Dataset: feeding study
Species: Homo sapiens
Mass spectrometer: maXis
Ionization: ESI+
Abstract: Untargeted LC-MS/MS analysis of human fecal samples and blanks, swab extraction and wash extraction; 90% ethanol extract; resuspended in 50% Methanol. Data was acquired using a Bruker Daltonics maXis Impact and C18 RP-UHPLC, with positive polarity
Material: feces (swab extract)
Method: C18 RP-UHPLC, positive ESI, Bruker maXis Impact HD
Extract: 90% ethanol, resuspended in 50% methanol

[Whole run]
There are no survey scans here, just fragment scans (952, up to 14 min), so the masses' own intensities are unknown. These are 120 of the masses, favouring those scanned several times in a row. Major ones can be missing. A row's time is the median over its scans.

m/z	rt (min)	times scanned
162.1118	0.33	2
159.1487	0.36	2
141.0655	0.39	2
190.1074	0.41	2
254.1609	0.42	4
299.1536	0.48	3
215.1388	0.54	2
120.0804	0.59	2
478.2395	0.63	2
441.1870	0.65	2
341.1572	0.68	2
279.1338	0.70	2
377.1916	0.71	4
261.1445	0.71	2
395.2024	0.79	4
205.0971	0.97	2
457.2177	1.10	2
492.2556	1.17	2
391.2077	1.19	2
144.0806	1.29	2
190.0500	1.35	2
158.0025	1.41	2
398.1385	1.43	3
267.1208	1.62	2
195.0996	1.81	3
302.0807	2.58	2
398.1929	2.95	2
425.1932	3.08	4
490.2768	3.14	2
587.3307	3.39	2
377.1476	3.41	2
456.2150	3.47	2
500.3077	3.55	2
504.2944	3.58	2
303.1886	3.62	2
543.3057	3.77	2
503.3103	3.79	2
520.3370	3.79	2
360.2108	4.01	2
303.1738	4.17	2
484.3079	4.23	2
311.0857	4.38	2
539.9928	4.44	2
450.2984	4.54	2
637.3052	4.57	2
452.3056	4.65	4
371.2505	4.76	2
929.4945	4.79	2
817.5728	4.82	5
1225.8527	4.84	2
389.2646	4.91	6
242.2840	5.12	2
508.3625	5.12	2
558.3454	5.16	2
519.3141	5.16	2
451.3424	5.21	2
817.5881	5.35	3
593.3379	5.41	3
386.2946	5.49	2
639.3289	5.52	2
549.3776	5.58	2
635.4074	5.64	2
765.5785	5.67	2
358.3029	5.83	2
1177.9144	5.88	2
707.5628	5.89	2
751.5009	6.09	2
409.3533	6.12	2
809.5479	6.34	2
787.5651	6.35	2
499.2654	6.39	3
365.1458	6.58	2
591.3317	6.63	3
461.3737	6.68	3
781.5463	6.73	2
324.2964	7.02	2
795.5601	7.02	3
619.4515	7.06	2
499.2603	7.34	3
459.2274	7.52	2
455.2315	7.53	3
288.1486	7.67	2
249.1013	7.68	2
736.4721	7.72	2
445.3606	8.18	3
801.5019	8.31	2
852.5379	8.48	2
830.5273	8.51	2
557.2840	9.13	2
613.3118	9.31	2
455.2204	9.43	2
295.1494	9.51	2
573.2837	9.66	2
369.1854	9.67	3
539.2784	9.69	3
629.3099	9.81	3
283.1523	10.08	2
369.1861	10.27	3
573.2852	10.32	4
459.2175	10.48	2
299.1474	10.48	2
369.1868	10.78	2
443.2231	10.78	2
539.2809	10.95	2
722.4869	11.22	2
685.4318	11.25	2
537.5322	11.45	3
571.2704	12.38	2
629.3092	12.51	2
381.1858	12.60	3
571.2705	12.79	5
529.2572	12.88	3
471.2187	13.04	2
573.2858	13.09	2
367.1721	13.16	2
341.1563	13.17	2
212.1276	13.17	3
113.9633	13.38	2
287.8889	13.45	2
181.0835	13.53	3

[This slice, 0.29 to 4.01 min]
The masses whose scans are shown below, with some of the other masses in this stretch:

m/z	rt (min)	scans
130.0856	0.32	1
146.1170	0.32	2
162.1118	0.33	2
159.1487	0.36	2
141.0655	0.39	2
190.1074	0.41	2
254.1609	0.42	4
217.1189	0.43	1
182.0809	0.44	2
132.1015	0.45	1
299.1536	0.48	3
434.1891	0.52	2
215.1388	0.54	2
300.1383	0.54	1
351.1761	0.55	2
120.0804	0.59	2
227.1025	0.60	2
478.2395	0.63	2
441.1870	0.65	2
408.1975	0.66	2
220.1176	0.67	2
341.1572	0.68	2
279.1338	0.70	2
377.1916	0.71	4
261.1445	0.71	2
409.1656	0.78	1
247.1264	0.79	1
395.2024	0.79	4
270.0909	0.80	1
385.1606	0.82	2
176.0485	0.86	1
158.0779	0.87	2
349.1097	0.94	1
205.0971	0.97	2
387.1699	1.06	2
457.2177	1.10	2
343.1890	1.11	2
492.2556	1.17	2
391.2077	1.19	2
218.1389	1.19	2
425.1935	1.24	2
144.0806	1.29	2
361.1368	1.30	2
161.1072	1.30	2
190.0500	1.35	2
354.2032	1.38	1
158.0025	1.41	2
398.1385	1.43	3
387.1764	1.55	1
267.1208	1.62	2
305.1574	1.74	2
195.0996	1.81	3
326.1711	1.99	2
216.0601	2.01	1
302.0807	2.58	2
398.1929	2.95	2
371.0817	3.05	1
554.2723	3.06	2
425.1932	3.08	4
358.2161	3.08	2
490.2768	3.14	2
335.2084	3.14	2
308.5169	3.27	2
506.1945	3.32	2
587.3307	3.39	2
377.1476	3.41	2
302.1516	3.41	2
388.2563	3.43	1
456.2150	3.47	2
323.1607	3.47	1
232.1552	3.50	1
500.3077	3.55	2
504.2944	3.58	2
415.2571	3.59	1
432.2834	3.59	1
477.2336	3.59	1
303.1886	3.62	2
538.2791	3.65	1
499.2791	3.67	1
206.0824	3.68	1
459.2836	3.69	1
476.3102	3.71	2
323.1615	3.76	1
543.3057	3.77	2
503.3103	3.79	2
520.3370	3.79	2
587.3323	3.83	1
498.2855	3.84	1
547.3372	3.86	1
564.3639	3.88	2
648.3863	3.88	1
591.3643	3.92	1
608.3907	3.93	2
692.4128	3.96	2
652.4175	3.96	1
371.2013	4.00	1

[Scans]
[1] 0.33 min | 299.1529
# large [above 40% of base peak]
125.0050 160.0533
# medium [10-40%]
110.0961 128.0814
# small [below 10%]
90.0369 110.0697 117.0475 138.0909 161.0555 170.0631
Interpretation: Likely formula C13H22N4O2S ([M+H]+, ion C13H23N4O2S+). Likely class: Organonitrogen compounds.
Annotated peaks: m/z 90.0369 C3H8NS+; m/z 110.0697 C5H8N3+; m/z 110.0961 C7H12N+; m/z 117.0475 C4H9N2S+; m/z 125.0050 C6H5OS+; m/z 128.0814 C5H10N3O+; m/z 138.0909 C8H12NO+; m/z 160.0533 C5H10N3OS+; m/z 170.0631 C8H12NOS+

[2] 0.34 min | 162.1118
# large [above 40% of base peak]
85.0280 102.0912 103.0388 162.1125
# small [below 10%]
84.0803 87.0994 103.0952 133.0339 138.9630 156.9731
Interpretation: Ion formula C7H16NO3+; adduct and structure open.
Annotated peaks: m/z 84.0803 C5H10N+; m/z 85.0280 C4H5O2+; m/z 102.0912 C5H12NO+; m/z 103.0388 C4H7O3+; m/z 162.1125 C7H16NO3+ (precursor)

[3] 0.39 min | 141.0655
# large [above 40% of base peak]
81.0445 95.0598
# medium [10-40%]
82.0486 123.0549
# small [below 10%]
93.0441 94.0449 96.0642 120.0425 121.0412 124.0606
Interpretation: [M+H]+ of C6H8N2O2, probably imidazole propionate, O=C(O)CCc1c[nH]cn1. Likely class: Azoles.
Annotated peaks: m/z 81.0445 C4H5N2+ (*Cc1c[nH]cn1); m/z 93.0441 C5H5N2+; m/z 95.0598 C5H7N2+; m/z 123.0549 C6H7N2O+
Ranked candidates for C6H8N2O2 [M+H]+: imidazole propionate, O=C(O)CCc1c[nH]cn1 0.70; something else 0.30

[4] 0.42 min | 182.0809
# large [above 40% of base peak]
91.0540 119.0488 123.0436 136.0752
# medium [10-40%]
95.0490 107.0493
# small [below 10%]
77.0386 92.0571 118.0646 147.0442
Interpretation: [M+H]+ of C9H11NO3, probably Tyrosine, NC(Cc1ccc(O)cc1)C(=O)O. Likely class: Carboxylic acids and derivatives.
Annotated peaks: m/z 77.0386 C6H5+ phenyl; m/z 91.0540 C7H7+ benzyl/tropylium; m/z 95.0490 C6H7O+ (*c1ccc(O)cc1); m/z 107.0493 C7H7O+ hydroxybenzyl; m/z 118.0646 C8H8N+; m/z 119.0488 C8H7O+; m/z 123.0436 C7H7O2+; m/z 136.0752 C8H10NO+ tyrosine immonium; m/z 147.0442 C9H7O2+
Ranked candidates for C9H11NO3 [M+H]+: Tyrosine, NC(Cc1ccc(O)cc1)C(=O)O 0.90; something else 0.10

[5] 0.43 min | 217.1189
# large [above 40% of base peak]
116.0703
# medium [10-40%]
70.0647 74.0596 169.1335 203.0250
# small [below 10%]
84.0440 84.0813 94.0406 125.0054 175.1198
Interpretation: [M+H]+ of C9H16N2O4; a weak lead is H-thr-pro-oh, CC(O)C(N)C(=O)N1CCCC1C(=O)O or something close to it. Likely class: Carboxylic acids and derivatives.
Annotated peaks: m/z 70.0647 C4H8N+; m/z 74.0596 C3H8NO+; m/z 84.0440 C4H6NO+; m/z 84.0813 C5H10N+; m/z 116.0703 C5H10NO2+

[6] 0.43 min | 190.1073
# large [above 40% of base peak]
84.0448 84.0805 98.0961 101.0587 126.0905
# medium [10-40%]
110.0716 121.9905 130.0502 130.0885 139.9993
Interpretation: Ion formula C8H16NO4+; adduct and structure open. Likely class: Carboxylic acids and derivatives.
Annotated peaks: m/z 84.0448 C4H6NO+; m/z 84.0805 C5H10N+; m/z 98.0961 C6H12N+; m/z 101.0587 C5H9O2+; m/z 126.0905 C7H12NO+; m/z 130.0502 C5H8NO3+

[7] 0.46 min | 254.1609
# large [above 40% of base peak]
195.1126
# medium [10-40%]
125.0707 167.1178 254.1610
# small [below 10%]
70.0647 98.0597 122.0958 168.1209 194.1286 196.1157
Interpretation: [M+H]+ of C11H19N5O2; a weak lead is Verpacamide A, NC(N)=NCCCC1NC(=O)C2CCCN2C1=O or something close to it. Likely class: Carboxylic acids and derivatives.
Annotated peaks: m/z 98.0597 C5H8NO+; m/z 125.0707 C6H9N2O+; m/z 167.1178 C9H15N2O+; m/z 194.1286 C10H16N3O+; m/z 195.1126 C10H15N2O2+; m/z 254.1610 C11H20N5O2+ (precursor)

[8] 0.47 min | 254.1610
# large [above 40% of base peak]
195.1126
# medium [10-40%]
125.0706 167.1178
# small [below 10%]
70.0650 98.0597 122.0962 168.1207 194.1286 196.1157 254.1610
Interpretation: [M+H]+ of C11H19N5O2; a weak lead is Verpacamide A, NC(N)=NCCCC1NC(=O)C2CCCN2C1=O or something close to it. Likely class: Carboxylic acids and derivatives.
Annotated peaks: m/z 98.0597 C5H8NO+; m/z 125.0706 C6H9N2O+; m/z 167.1178 C9H15N2O+; m/z 194.1286 C10H16N3O+; m/z 195.1126 C10H15N2O2+; m/z 254.1610 C11H20N5O2+ (precursor)

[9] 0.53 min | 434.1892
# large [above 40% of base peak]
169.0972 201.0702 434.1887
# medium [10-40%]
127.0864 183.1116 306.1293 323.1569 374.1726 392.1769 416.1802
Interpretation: Likely formula C17H31N5O4S2 ([M+H]+, ion C17H32N5O4S2+). A better scan would help confirm this.
Annotated peaks: m/z 127.0864 C6H11N2O+; m/z 169.0972 C8H13N2O2+; m/z 183.1116 C9H15N2O2+; m/z 392.1769 C15H30N5O3S2+; m/z 416.1802 C17H30N5O3S2+; m/z 434.1887 C17H32N5O4S2+ (precursor)

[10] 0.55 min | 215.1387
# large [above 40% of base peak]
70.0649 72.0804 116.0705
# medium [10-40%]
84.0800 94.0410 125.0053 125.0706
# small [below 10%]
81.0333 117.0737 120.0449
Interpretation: Likely formula C10H18N2O3 ([M+H]+, ion C10H19N2O3+). Likely class: Carboxylic acids and derivatives.
Annotated peaks: m/z 70.0649 C4H8N+; m/z 72.0804 C4H10N+; m/z 81.0333 C5H5O+; m/z 84.0800 C5H10N+; m/z 116.0705 C5H10NO2+; m/z 120.0449 C7H6NO+; m/z 125.0706 C6H9N2O+

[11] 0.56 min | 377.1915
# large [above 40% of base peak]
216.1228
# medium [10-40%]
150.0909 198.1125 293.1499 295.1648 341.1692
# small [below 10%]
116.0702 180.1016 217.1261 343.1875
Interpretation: Likely formula C16H28N2O8 ([M+H]+, ion C16H29N2O8+). Likely class: Carboxylic acids and derivatives.
Annotated peaks: m/z 116.0702 C5H10NO2+; m/z 150.0909 C9H12NO+; m/z 180.1016 C10H14NO2+; m/z 198.1125 C10H16NO3+; m/z 216.1228 C10H18NO4+; m/z 293.1499 C15H21N2O4+; m/z 295.1648 C15H23N2O4+; m/z 341.1692 C16H25N2O6+
Ranked candidates for C16H28N2O8 [M+H]+: CC(C)C(NCC(=O)C(O)C(O)C(O)CO)C(=O)N1CCCC1C(=O)O (in silico) 0.14; something else 0.86

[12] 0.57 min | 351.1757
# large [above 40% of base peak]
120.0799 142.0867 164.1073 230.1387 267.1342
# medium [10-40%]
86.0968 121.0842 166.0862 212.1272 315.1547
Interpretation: Likely formula C14H26N2O8 ([M+H]+, ion C14H27N2O8+). Likely class: Carboxylic acids and derivatives. A better scan would help confirm this.
Annotated peaks: m/z 86.0968 C5H12N+; m/z 120.0799 C8H10N+; m/z 142.0867 C7H12NO2+; m/z 164.1073 C10H14NO+; m/z 166.0862 C9H12NO2+; m/z 212.1272 C11H18NO3+; m/z 230.1387 C11H20NO4+; m/z 267.1342 C13H19N2O4+; m/z 315.1547 C14H23N2O6+
Ranked candidates for C14H26N2O8 [M+H]+: CC(C)CC(NCC(=O)C(O)C(O)C(O)CO)C(=O)NCC(=O)O (in silico) 0.09; CCC(C)C(NCC(=O)C(O)C(O)C(O)CO)C(=O)NCC(=O)O (in silico) 0.04; something else 0.87

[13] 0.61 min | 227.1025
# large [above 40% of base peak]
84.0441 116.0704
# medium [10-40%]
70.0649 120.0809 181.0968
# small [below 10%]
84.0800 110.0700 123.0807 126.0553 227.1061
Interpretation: [M+H]+ of C10H14N2O4; a weak lead is PyroGlu-Pro, O=C1CCC(C(=O)N2CCCC2C(=O)O)N1 or something close to it. Likely class: Carboxylic acids and derivatives.
Annotated peaks: m/z 70.0649 C4H8N+; m/z 84.0441 C4H6NO+; m/z 84.0800 C5H10N+; m/z 116.0704 C5H10NO2+; m/z 120.0809 C8H10N+; m/z 126.0553 C6H8NO2+; m/z 181.0968 C9H13N2O2+

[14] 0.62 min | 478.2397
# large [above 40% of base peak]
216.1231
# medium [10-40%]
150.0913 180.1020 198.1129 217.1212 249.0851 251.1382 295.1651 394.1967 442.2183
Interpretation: Likely formula C20H35N3O10 ([M+H]+, ion C20H36N3O10+).
Annotated peaks: m/z 150.0913 C9H12NO+; m/z 180.1020 C10H14NO2+; m/z 198.1129 C10H16NO3+; m/z 216.1231 C10H18NO4+; m/z 217.1212 C14H17O2+; m/z 249.0851 C12H13N2O4+; m/z 251.1382 C13H19N2O3+; m/z 295.1651 C15H23N2O4+; m/z 394.1967 C19H28N3O6+; m/z 442.2183 C20H32N3O8+

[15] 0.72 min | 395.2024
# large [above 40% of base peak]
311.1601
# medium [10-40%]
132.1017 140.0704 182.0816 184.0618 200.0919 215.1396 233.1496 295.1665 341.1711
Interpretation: Likely formula C16H30N2O9 ([M+H]+, ion C16H31N2O9+). Likely class: Carboxylic acids and derivatives.
Annotated peaks: m/z 132.1017 C6H14NO2+; m/z 140.0704 C7H10NO2+; m/z 182.0816 C9H12NO3+; m/z 184.0618 C8H10NO4+; m/z 200.0919 C9H14NO4+; m/z 215.1396 C10H19N2O3+; m/z 233.1496 C10H21N2O4+; m/z 295.1665 C15H23N2O4+; m/z 311.1601 C15H23N2O5+; m/z 341.1711 C16H25N2O6+

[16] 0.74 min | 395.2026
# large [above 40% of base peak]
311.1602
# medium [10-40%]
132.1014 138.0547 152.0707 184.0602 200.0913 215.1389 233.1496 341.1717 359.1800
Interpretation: Likely formula C16H30N2O9 ([M+H]+, ion C16H31N2O9+). Likely class: Carboxylic acids and derivatives.
Annotated peaks: m/z 132.1014 C6H14NO2+; m/z 138.0547 C7H8NO2+; m/z 152.0707 C8H10NO2+; m/z 184.0602 C8H10NO4+; m/z 200.0913 C9H14NO4+; m/z 215.1389 C10H19N2O3+; m/z 233.1496 C10H21N2O4+; m/z 311.1602 C15H23N2O5+; m/z 341.1717 C16H25N2O6+; m/z 359.1800 C16H27N2O7+

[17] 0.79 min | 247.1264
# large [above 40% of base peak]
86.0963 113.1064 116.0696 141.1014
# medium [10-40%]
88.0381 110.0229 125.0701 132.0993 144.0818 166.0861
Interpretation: [M+H]+ of C10H18N2O5; a weak lead is aspartylleucine, CC(C)CC(NC(=O)C(N)CC(=O)O)C(=O)O or something close to it. A better scan would help confirm this.
Annotated peaks: m/z 86.0963 C5H12N+; m/z 88.0381 C3H6NO2+; m/z 110.0229 C5H4NO2+; m/z 113.1064 C6H13N2+; m/z 116.0696 C5H10NO2+; m/z 125.0701 C6H9N2O+; m/z 141.1014 C7H13N2O+; m/z 166.0861 C9H12NO2+
Ranked candidates for C10H18N2O5 [M+H]+: aspartylleucine, CC(C)CC(NC(=O)C(N)CC(=O)O)C(=O)O 0.41; Asp-Ile, CCC(C)C(NC(=O)C(N)CC(=O)O)C(=O)O 0.05; something else 0.54

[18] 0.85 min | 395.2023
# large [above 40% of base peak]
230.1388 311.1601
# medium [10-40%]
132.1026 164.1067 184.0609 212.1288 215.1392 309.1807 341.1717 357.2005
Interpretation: Likely formula C16H30N2O9 ([M+H]+, ion C16H31N2O9+).
Annotated peaks: m/z 132.1026 C6H14NO2+; m/z 164.1067 C10H14NO+; m/z 184.0609 C8H10NO4+; m/z 212.1288 C11H18NO3+; m/z 215.1392 C10H19N2O3+; m/z 230.1388 C11H20NO4+; m/z 311.1601 C15H23N2O5+; m/z 341.1717 C16H25N2O6+

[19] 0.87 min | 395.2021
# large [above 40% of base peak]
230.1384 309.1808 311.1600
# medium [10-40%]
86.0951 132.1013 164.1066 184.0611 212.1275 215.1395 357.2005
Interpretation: Likely formula C16H30N2O9 ([M+H]+, ion C16H31N2O9+). Likely class: Carboxylic acids and derivatives. A better scan would help confirm this.
Annotated peaks: m/z 86.0951 C5H12N+; m/z 132.1013 C6H14NO2+; m/z 164.1066 C10H14NO+; m/z 184.0611 C8H10NO4+; m/z 212.1275 C11H18NO3+; m/z 215.1395 C10H19N2O3+; m/z 230.1384 C11H20NO4+; m/z 311.1600 C15H23N2O5+

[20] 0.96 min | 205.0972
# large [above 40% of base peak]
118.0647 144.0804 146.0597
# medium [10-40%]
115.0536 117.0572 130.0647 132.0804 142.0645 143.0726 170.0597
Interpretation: [M+H]+ of C11H12N2O2, probably Tryptophan, NC(Cc1c[nH]c2ccccc12)C(=O)O. Likely class: Indoles and derivatives.
Annotated peaks: m/z 115.0536 C9H7+; m/z 118.0647 C8H8N+ (*c1c[nH]c2ccccc12); m/z 130.0647 C9H8N+ indolylmethyl (quinolinium); m/z 132.0804 C9H10N+ (*Cc1c[nH]c2ccccc12); m/z 142.0645 C10H8N+; m/z 144.0804 C10H10N+; m/z 146.0597 C9H8NO+; m/z 170.0597 C11H8NO+
Ranked candidates for C11H12N2O2 [M+H]+: Tryptophan, NC(Cc1c[nH]c2ccccc12)C(=O)O 0.72; something else 0.28

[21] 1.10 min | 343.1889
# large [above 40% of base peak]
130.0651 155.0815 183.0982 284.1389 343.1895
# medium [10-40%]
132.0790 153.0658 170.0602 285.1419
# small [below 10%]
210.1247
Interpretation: [M+H]+ of C17H22N6O2; a weak lead is NC(N)=NCCCC1NC(=O)C(Cc2c[nH]c3ccccc23)NC1=O or something close to it. Likely class: Indoles and derivatives. A better scan would help confirm this.
Annotated peaks: m/z 130.0651 C9H8N+; m/z 132.0790 C9H10N+; m/z 153.0658 C7H9N2O2+; m/z 155.0815 C7H11N2O2+; m/z 170.0602 C11H8NO+; m/z 183.0982 C6H11N6O+; m/z 210.1247 C10H16N3O2+; m/z 284.1389 C16H18N3O2+; m/z 343.1895 C17H23N6O2+ (precursor)

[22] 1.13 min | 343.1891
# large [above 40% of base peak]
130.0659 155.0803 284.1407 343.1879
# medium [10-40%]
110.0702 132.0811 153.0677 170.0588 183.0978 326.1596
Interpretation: [M+H]+ of C17H22N6O2; a weak lead is NC(N)=NCCCC1NC(=O)C(Cc2c[nH]c3ccccc23)NC1=O or something close to it. Likely class: Indoles and derivatives.
Annotated peaks: m/z 110.0702 C5H8N3+; m/z 130.0659 C9H8N+; m/z 132.0811 C9H10N+; m/z 155.0803 C7H11N2O2+; m/z 170.0588 C11H8NO+; m/z 183.0978 C6H11N6O+; m/z 284.1407 C16H18N3O2+; m/z 326.1596 C17H20N5O2+; m/z 343.1879 C17H23N6O2+ (precursor)

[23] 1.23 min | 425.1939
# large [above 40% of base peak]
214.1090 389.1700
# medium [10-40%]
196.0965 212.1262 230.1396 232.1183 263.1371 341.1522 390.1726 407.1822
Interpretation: Ion formula probably C20H29N2O8+.
Annotated peaks: m/z 196.0965 C10H14NO3+; m/z 212.1262 C11H18NO3+; m/z 214.1090 C10H16NO4+; m/z 230.1396 C11H20NO4+; m/z 232.1183 C10H18NO5+; m/z 263.1371 C14H19N2O3+; m/z 341.1522 C19H21N2O4+; m/z 389.1700 C20H25N2O6+; m/z 407.1822 C20H27N2O7+
Ranked candidates for C20H28N2O8 [M+H]+: O=C(O)C(Cc1ccccc1)NC(=O)C1CCCN1CC1(O)OC(CO)C(O)C1O (in silico) 0.09; O=C(O)C(Cc1ccccc1)NC(=O)C1CCCN1CC(=O)C(O)C(O)C(O)CO (in silico) 0.04; something else 0.87

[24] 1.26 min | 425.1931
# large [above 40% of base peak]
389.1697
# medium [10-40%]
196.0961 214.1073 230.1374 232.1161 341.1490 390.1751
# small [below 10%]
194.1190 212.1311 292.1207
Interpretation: Ion formula probably C20H29N2O8+.
Annotated peaks: m/z 194.1190 C11H16NO2+; m/z 196.0961 C10H14NO3+; m/z 214.1073 C10H16NO4+; m/z 230.1374 C11H20NO4+; m/z 232.1161 C10H18NO5+; m/z 341.1490 C19H21N2O4+; m/z 389.1697 C20H25N2O6+
Ranked candidates for C20H28N2O8 [M+H]+: O=C(O)C(Cc1ccccc1)NC(=O)C1CCCN1CC1(O)OC(CO)C(O)C1O (in silico) 0.09; O=C(O)C(Cc1ccccc1)NC(=O)C1CCCN1CC(=O)C(O)C(O)C(O)CO (in silico) 0.04; something else 0.87

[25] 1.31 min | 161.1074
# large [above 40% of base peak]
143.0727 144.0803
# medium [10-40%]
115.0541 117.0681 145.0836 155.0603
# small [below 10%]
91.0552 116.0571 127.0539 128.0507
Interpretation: [M+H]+ of C10H12N2, probably Tryptamine, NCCc1c[nH]c2ccccc12. Likely class: Indoles and derivatives.
Annotated peaks: m/z 91.0552 C7H7+; m/z 115.0541 C9H7+; m/z 117.0681 C9H9+; m/z 144.0803 C10H10N+
Ranked candidates for C10H12N2 [M+H]+: Tryptamine, NCCc1c[nH]c2ccccc12 0.83; something else 0.17

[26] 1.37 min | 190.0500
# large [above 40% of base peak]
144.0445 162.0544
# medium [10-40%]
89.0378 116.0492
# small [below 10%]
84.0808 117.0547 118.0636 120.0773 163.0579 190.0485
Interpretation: [M+H]+ of C10H7NO3, probably Kynurenic acid, O=C(O)c1cc(=O)c2ccccc2[nH]1. Likely class: Quinolines and derivatives.
Annotated peaks: m/z 89.0378 C7H5+; m/z 116.0492 C8H6N+; m/z 144.0445 C9H6NO+; m/z 162.0544 C9H8NO2+; m/z 190.0485 C10H8NO3+ (precursor)
Ranked candidates for C10H7NO3 [M+H]+: Kynurenic acid, O=C(O)c1cc(=O)c2ccccc2[nH]1 0.78; 8-hydroxy-2-quinolinecarboxylic acid, O=C(O)c1ccc2cccc(O)c2n1 0.05; something else 0.17

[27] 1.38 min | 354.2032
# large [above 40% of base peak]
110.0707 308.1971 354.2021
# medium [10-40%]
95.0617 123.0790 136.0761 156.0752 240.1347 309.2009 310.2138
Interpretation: Likely formula C17H27N3O5 ([M+H]+, ion C17H28N3O5+). Likely class: Carboxylic acids and derivatives.
Annotated peaks: m/z 95.0617 C5H7N2+; m/z 110.0707 C5H8N3+; m/z 136.0761 C8H10NO+; m/z 156.0752 C6H10N3O2+; m/z 240.1347 C11H18N3O3+; m/z 308.1971 C16H26N3O3+; m/z 310.2138 C16H28N3O3+; m/z 354.2021 C17H28N3O5+ (precursor)
Ranked candidates for C17H27N3O5 [M+H]+: O=C(O)CCCCCCCCCC(=O)NC(Cc1cnc[nH]1)C(=O)O (in silico) 0.19; something else 0.81

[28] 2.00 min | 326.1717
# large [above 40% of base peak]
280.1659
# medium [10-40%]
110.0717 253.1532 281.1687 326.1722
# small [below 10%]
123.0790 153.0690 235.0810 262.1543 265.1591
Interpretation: Likely formula C15H23N3O5 ([M+H]+, ion C15H24N3O5+). Likely class: Carboxylic acids and derivatives.
Annotated peaks: m/z 110.0717 C5H8N3+; m/z 253.1532 C13H21N2O3+; m/z 262.1543 C14H20N3O2+; m/z 280.1659 C14H22N3O3+; m/z 326.1722 C15H24N3O5+ (precursor)
Ranked candidates for C15H23N3O5 [M+H]+: O=C(O)CCCCCCCC(=O)NC(Cc1cnc[nH]1)C(=O)O (in silico) 0.20; something else 0.80

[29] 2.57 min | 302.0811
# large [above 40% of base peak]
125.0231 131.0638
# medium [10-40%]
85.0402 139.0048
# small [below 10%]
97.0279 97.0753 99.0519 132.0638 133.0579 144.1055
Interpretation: [M+H]+ of C11H15N3O5S, probably CNC(=C[N+](=O)[O-])NCCSCc1ccc(C(=O)O)o1. Likely class: Furans.
Annotated peaks: m/z 85.0402 C3H5N2O+; m/z 97.0279 C5H5O2+; m/z 97.0753 C5H9N2+; m/z 125.0231 C6H5O3+ (*Cc1ccc(C(=O)O)o1); m/z 131.0638 C5H11N2S+; m/z 132.0638 C5H10NO3+; m/z 139.0048 C3H7O4S+
Ranked candidates for C11H15N3O5S [M+H]+: CNC(=C[N+](=O)[O-])NCCSCc1ccc(C(=O)O)o1 0.72; something else 0.28

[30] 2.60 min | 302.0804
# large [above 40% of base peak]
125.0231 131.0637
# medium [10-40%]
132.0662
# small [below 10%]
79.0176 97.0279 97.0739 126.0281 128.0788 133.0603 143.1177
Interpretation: [M+H]+ of C11H15N3O5S, probably CNC(=C[N+](=O)[O-])NCCSCc1ccc(C(=O)O)o1. Likely class: Furans.
Annotated peaks: m/z 79.0176 C5H3O+; m/z 97.0279 C5H5O2+; m/z 125.0231 C6H5O3+ (*Cc1ccc(C(=O)O)o1); m/z 131.0637 C5H11N2S+; m/z 133.0603 C4H9N2O3+
Ranked candidates for C11H15N3O5S [M+H]+: CNC(=C[N+](=O)[O-])NCCSCc1ccc(C(=O)O)o1 0.74; something else 0.26

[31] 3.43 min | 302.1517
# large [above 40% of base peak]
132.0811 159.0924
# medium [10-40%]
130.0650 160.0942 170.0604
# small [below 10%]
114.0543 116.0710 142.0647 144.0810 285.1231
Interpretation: [M+H]+ of C16H19N3O3; a weak lead is trp-pro, NC(Cc1c[nH]c2ccccc12)C(=O)N1CCCC1C(=O)O or something close to it. A better scan would help confirm this.
Annotated peaks: m/z 114.0543 C5H8NO2+; m/z 116.0710 C5H10NO2+; m/z 130.0650 C9H8N+; m/z 132.0811 C9H10N+; m/z 142.0647 C10H8N+; m/z 144.0810 C10H10N+; m/z 159.0924 C10H11N2+; m/z 170.0604 C11H8NO+; m/z 285.1231 C16H17N2O3+

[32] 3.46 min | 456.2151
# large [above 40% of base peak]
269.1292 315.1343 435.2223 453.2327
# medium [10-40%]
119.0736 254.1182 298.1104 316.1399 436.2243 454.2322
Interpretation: [M+H]+ of C24H29N3O6; a weak lead is Renieramide, CC(C)CC1NC(=O)C(N)Cc2ccc(O)c(c2)Oc2ccc(cc2)CC(C(=O)O)NC1=O or something close to it. Likely class: Carboxylic acids and derivatives.
Annotated peaks: m/z 254.1182 C16H16NO2+; m/z 298.1104 C17H16NO4+
Ranked candidates for C24H29N3O6 [M+H]+: Renieramide, CC(C)CC1NC(=O)C(N)Cc2ccc(O)c(c2)Oc2ccc(cc2)CC(C(=O)O)NC1=O 0.34; CCC(C)C1NC(=O)C(N)Cc2ccc(O)c(c2)Oc2ccc(cc2)CC(C(=O)O)NC1=O (in silico) 0.07; something else 0.59

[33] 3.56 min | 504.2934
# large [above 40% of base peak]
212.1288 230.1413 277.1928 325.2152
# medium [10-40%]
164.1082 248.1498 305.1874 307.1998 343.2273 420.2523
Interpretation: Likely formula C23H41N3O9 ([M+H]+, ion C23H42N3O9+).
Annotated peaks: m/z 164.1082 C10H14NO+; m/z 212.1288 C11H18NO3+; m/z 248.1498 C11H22NO5+; m/z 307.1998 C17H27N2O3+; m/z 343.2273 C22H31O3+; m/z 420.2523 C22H34N3O5+
Ranked candidates for C23H41N3O9 [M+H]+: CC(C)CC(NCC(=O)C(O)C(O)C(O)CO)C(=O)NC(CC(C)C)C(=O)N1CCCC1C(=O)O (in silico) 0.12; something else 0.88

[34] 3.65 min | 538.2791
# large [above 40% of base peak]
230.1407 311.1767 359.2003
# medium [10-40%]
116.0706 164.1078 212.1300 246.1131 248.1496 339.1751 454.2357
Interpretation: Likely formula C26H39N3O9 ([M+H]+, ion C26H40N3O9+).
Annotated peaks: m/z 116.0706 C5H10NO2+; m/z 164.1078 C10H14NO+; m/z 246.1131 C14H16NO3+; m/z 248.1496 C11H22NO5+; m/z 339.1751 C13H27N2O8+; m/z 454.2357 C25H32N3O5+
Ranked candidates for C26H39N3O9 [M+H]+: CC(C)CC(NCC(=O)C(O)C(O)C(O)CO)C(=O)NC(Cc1ccccc1)C(=O)N1CCCC1C(=O)O (in silico) 0.10; something else 0.90

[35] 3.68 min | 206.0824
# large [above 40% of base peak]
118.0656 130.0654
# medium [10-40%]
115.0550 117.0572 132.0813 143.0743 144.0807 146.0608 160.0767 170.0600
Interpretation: [M+H]+ of C11H11NO3, probably Indolelactic acid, O=C(O)C(O)Cc1c[nH]c2ccccc12. Likely class: Indoles and derivatives.
Annotated peaks: m/z 115.0550 C9H7+; m/z 118.0656 C8H8N+ (*c1c[nH]c2ccccc12); m/z 130.0654 C9H8N+ indolylmethyl (quinolinium); m/z 132.0813 C9H10N+ (*Cc1c[nH]c2ccccc12); m/z 144.0807 C10H10N+; m/z 146.0608 C9H8NO+; m/z 160.0767 C10H10NO+; m/z 170.0600 C11H8NO+
Ranked candidates for C11H11NO3 [M+H]+: Indolelactic acid, O=C(O)C(O)Cc1c[nH]c2ccccc12 0.89; something else 0.11

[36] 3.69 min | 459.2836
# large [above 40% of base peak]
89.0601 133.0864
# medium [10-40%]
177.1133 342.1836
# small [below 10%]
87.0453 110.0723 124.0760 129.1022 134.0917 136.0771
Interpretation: [M+H]+ of C20H42O11, probably decaethylene glycol, OCCOCCOCCOCCOCCOCCOCCOCCOCCOCCO. Likely class: Organooxygen compounds.
Annotated peaks: m/z 87.0453 C4H7O2+; m/z 89.0601 C4H9O2+ (*CCOCCO); m/z 133.0864 C6H13O3+ (*CCOCCOCCO); m/z 177.1133 C8H17O4+ (*CCOCCOCCOCCO)
Ranked candidates for C20H42O11 [M+H]+: decaethylene glycol, OCCOCCOCCOCCOCCOCCOCCOCCOCCOCCO 0.83; something else 0.17

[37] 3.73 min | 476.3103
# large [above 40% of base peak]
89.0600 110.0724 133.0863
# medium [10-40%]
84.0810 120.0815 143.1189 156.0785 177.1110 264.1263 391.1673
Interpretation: Elutes with scan 36, and together they fit one molecule, C20H42O11, as [M+H]+ there and [M+NH4]+ here. The ion is then C20H46NO11+.
Annotated peaks: m/z 89.0600 C4H9O2+; m/z 133.0863 C6H13O3+; m/z 177.1110 C8H17O4+

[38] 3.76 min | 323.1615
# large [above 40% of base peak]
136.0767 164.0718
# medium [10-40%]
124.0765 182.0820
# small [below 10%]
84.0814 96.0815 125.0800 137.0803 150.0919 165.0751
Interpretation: Ion formula probably C16H23N2O5+.
Annotated peaks: m/z 124.0765 C7H10NO+; m/z 136.0767 C8H10NO+; m/z 164.0718 C9H10NO2+; m/z 182.0820 C9H12NO3+

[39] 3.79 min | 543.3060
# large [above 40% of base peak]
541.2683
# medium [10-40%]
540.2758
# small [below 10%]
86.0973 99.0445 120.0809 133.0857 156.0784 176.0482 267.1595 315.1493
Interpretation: Ion formula probably C24H47O13+. A better scan would help confirm this. Much of the strong signal is not assigned to this ion.

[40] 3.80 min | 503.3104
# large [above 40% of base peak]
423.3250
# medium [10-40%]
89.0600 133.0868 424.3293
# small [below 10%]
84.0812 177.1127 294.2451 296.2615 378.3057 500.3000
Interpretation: Ion formula probably C22H47O12+. A better scan would help confirm this. Much of the strong signal is not assigned to this ion.

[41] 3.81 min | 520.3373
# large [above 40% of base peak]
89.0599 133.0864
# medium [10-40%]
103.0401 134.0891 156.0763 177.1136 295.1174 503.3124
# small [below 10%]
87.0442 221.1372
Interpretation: [M+NH4]+ of C22H46O12, probably undecaethylene glycol, OCCOCCOCCOCCOCCOCCOCCOCCOCCOCCOCCO. Likely class: Organooxygen compounds.
Annotated peaks: m/z 87.0442 C4H7O2+; m/z 89.0599 C4H9O2+ (*CCOCCO); m/z 103.0401 C4H7O3+; m/z 133.0864 C6H13O3+ (*CCOCCOCCO); m/z 177.1136 C8H17O4+ (*CCOCCOCCOCCO); m/z 221.1372 C10H21O5+ (*CCOCCOCCOCCOCCO)
Ranked candidates for C22H46O12 [M+NH4]+: undecaethylene glycol, OCCOCCOCCOCCOCCOCCOCCOCCOCCOCCOCCO 0.85; something else 0.15

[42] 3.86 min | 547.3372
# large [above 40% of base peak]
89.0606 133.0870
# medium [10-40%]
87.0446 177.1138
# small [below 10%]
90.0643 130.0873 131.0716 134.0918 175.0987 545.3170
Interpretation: [M+H]+ of C24H50O13, probably dodecaethylene glycol, OCCOCCOCCOCCOCCOCCOCCOCCOCCOCCOCCOCCO. Likely class: Organooxygen compounds.
Annotated peaks: m/z 87.0446 C4H7O2+; m/z 89.0606 C4H9O2+ (*CCOCCO); m/z 131.0716 C6H11O3+; m/z 133.0870 C6H13O3+ (*CCOCCOCCO); m/z 177.1138 C8H17O4+ (*CCOCCOCCOCCO)
Ranked candidates for C24H50O13 [M+H]+: dodecaethylene glycol, OCCOCCOCCOCCOCCOCCOCCOCCOCCOCCOCCOCCO 0.80; something else 0.20

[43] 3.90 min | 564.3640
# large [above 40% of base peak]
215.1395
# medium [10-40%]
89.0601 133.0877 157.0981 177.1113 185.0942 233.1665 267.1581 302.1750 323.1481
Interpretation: Comes out with scan 42, and the two masses fit one molecule, C24H50O13, as [M+H]+ there and [M+NH4]+ here. The ion is then C24H54NO13+.

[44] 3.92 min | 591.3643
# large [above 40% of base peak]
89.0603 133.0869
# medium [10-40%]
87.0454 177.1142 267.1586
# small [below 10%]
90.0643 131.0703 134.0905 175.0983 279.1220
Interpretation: Tentatively HO-PEG13-OH, OCCOCCOCCOCCOCCOCCOCCOCCOCCOCCOCCOCCOCCO (C26H54O14, [M+H]+). Likely class: Organooxygen compounds. A better scan would help confirm this.
Annotated peaks: m/z 87.0454 C4H7O2+; m/z 89.0603 C4H9O2+; m/z 131.0703 C6H11O3+; m/z 133.0869 C6H13O3+; m/z 175.0983 C8H15O4+; m/z 267.1586 C15H23O4+
Ranked candidates for C26H54O14 [M+H]+: HO-PEG13-OH, OCCOCCOCCOCCOCCOCCOCCOCCOCCOCCOCCOCCOCCO 0.66; something else 0.34

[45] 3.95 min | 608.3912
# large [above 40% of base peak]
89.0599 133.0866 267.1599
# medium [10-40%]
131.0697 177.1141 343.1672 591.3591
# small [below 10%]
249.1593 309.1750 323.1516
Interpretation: Elutes with scan 44, and the two masses fit one molecule, C26H54O14, as [M+H]+ there and [M+NH4]+ here. That would make the ion C26H58NO14+.
Annotated peaks: m/z 89.0599 C4H9O2+; m/z 131.0697 C6H11O3+; m/z 133.0866 C6H13O3+; m/z 267.1599 C15H23O4+; m/z 591.3591 C26H55O14+

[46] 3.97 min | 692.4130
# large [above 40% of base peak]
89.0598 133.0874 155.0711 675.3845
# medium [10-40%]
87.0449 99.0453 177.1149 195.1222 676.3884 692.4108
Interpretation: Ion formula C30H62NO16+; adduct and structure open. A better scan would help confirm this.
Annotated peaks: m/z 87.0449 C4H7O2+; m/z 89.0598 C4H9O2+; m/z 99.0453 C5H7O2+; m/z 133.0874 C6H13O3+; m/z 155.0711 C8H11O3+; m/z 195.1222 C8H19O5+; m/z 675.3845 C30H59O16+; m/z 692.4108 C30H62NO16+ (precursor)

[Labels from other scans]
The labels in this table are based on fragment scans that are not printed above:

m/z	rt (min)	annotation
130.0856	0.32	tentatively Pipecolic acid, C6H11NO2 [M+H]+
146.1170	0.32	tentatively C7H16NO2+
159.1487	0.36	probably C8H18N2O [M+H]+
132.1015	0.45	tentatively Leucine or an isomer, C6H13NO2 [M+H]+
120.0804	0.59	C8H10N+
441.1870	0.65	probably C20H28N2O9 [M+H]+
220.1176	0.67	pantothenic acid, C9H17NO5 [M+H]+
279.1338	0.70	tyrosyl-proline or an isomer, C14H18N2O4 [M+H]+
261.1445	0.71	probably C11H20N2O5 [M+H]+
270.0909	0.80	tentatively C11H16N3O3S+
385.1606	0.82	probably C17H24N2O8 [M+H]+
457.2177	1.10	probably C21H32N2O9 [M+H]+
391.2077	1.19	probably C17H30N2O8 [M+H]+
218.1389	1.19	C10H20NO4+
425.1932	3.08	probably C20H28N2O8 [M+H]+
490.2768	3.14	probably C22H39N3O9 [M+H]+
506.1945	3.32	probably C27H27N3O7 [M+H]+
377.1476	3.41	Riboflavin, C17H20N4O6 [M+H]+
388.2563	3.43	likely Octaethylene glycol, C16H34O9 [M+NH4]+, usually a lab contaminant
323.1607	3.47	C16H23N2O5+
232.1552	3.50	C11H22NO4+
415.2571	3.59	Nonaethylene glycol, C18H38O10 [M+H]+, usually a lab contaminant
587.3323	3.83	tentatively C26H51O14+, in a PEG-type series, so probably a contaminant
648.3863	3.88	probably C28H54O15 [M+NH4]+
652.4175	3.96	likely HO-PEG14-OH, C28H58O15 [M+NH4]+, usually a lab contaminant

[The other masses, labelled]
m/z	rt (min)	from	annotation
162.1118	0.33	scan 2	C7H16NO3+
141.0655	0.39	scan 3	likely imidazole propionate, C6H8N2O2 [M+H]+
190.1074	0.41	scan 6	C8H16NO4+
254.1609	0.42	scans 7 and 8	tentatively Verpacamide A or an isomer, C11H19N5O2 [M+H]+
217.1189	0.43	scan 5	tentatively H-thr-pro-oh or an isomer, C9H16N2O4 [M+H]+
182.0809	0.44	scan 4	likely Tyrosine, C9H11NO3 [M+H]+
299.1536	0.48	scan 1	probably C13H22N4O2S [M+H]+
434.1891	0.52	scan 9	probably C17H31N5O4S2 [M+H]+
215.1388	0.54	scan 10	probably C10H18N2O3 [M+H]+
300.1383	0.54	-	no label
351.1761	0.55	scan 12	probably C14H26N2O8 [M+H]+
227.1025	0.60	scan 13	tentatively PyroGlu-Pro or an isomer, C10H14N2O4 [M+H]+
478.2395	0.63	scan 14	probably C20H35N3O10 [M+H]+
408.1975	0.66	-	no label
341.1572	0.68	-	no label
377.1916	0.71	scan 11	probably C16H28N2O8 [M+H]+
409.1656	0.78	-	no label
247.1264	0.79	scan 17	tentatively aspartylleucine or an isomer, C10H18N2O5 [M+H]+
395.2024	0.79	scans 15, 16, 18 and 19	probably C16H30N2O9 [M+H]+
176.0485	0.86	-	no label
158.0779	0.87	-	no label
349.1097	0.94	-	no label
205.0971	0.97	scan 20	likely Tryptophan, C11H12N2O2 [M+H]+
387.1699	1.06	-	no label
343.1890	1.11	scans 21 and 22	tentatively NC(N)=NCCCC1NC(=O)C(Cc2c[nH]c3ccccc23)NC1=O or an isomer, C17H22N6O2 [M+H]+
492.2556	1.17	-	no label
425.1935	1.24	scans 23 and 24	tentatively C20H29N2O8+
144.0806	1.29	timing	probably [M+H-NH3]+ of the molecule that gives 161.1072 (likely Tryptamine)
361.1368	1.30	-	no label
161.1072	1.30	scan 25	likely Tryptamine, C10H12N2 [M+H]+
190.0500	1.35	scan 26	likely Kynurenic acid, C10H7NO3 [M+H]+
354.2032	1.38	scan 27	probably C17H27N3O5 [M+H]+
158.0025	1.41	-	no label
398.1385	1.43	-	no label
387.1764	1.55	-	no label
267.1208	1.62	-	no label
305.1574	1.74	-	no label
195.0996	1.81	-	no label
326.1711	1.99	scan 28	probably C15H23N3O5 [M+H]+
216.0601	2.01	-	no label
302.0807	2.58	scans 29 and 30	likely CNC(=C[N+](=O)[O-])NCCSCc1ccc(C(=O)O)o1, C11H15N3O5S [M+H]+
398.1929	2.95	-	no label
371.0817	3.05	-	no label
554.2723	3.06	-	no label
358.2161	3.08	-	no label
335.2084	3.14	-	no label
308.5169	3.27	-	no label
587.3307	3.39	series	likely an ethoxylated polymer, in a series 44.026 Da apart in neutral mass
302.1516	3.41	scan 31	tentatively trp-pro or an isomer, C16H19N3O3 [M+H]+
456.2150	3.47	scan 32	tentatively Renieramide or an isomer, C24H29N3O6 [M+H]+
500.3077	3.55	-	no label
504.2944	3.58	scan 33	probably C23H41N3O9 [M+H]+
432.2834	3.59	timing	probably [M+NH4]+ of the molecule that gives 415.2571 (Nonaethylene glycol), usually a lab contaminant
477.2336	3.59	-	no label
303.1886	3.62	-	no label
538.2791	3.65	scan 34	probably C26H39N3O9 [M+H]+
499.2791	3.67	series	likely an ethoxylated polymer, in a series 44.026 Da apart in neutral mass
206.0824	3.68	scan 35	likely Indolelactic acid, C11H11NO3 [M+H]+
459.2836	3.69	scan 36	likely decaethylene glycol, C20H42O11 [M+H]+, usually a lab contaminant
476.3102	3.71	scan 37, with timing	probably [M+NH4]+ of the molecule that gives 459.2836 (likely decaethylene glycol), usually a lab contaminant
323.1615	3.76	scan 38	tentatively C16H23N2O5+
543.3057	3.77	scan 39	tentatively C24H47O13+ (the spectrum may be mixed), in a PEG-type series, so probably a contaminant
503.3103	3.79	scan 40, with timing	probably [M+H]+ of the molecule that gives 520.3370 (likely undecaethylene glycol), usually a lab contaminant
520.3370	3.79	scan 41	likely undecaethylene glycol, C22H46O12 [M+NH4]+, usually a lab contaminant
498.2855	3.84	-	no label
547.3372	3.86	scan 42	likely dodecaethylene glycol, C24H50O13 [M+H]+, usually a lab contaminant
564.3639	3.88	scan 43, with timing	probably [M+NH4]+ of the molecule that gives 547.3372 (likely dodecaethylene glycol), usually a lab contaminant
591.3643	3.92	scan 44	tentatively HO-PEG13-OH, C26H54O14 [M+H]+, usually a lab contaminant
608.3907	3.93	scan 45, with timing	probably [M+NH4]+ of the molecule that gives 591.3643 (tentatively HO-PEG13-OH), usually a lab contaminant
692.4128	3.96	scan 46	probably C30H62NO16+
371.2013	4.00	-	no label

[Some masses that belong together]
- At 1.30 min, 2 masses probably come from one molecule, likely Tryptamine (C10H12N2): 161.1072 [M+H]+ and 144.0806 [M+H-NH3]+.
- At 3.59 min, 2 masses probably come from one molecule, Nonaethylene glycol (C18H38O10), usually a lab contaminant: 415.2571 [M+H]+ and 432.2834 [M+NH4]+.
- At 3.69 min, 2 masses probably come from one molecule, likely decaethylene glycol (C20H42O11), usually a lab contaminant: 459.2836 [M+H]+ and 476.3102 [M+NH4]+.
- At 3.79 min, 2 masses probably come from one molecule, likely undecaethylene glycol (C22H46O12), usually a lab contaminant: 520.3370 [M+NH4]+ and 503.3103 [M+H]+.
- At 3.86 min, 2 masses probably come from one molecule, likely dodecaethylene glycol (C24H50O13), usually a lab contaminant: 547.3372 [M+H]+ and 564.3639 [M+NH4]+.
- At 3.92 min, 2 masses probably come from one molecule, tentatively HO-PEG13-OH (C26H54O14), usually a lab contaminant: 591.3643 [M+H]+ and 608.3907 [M+NH4]+.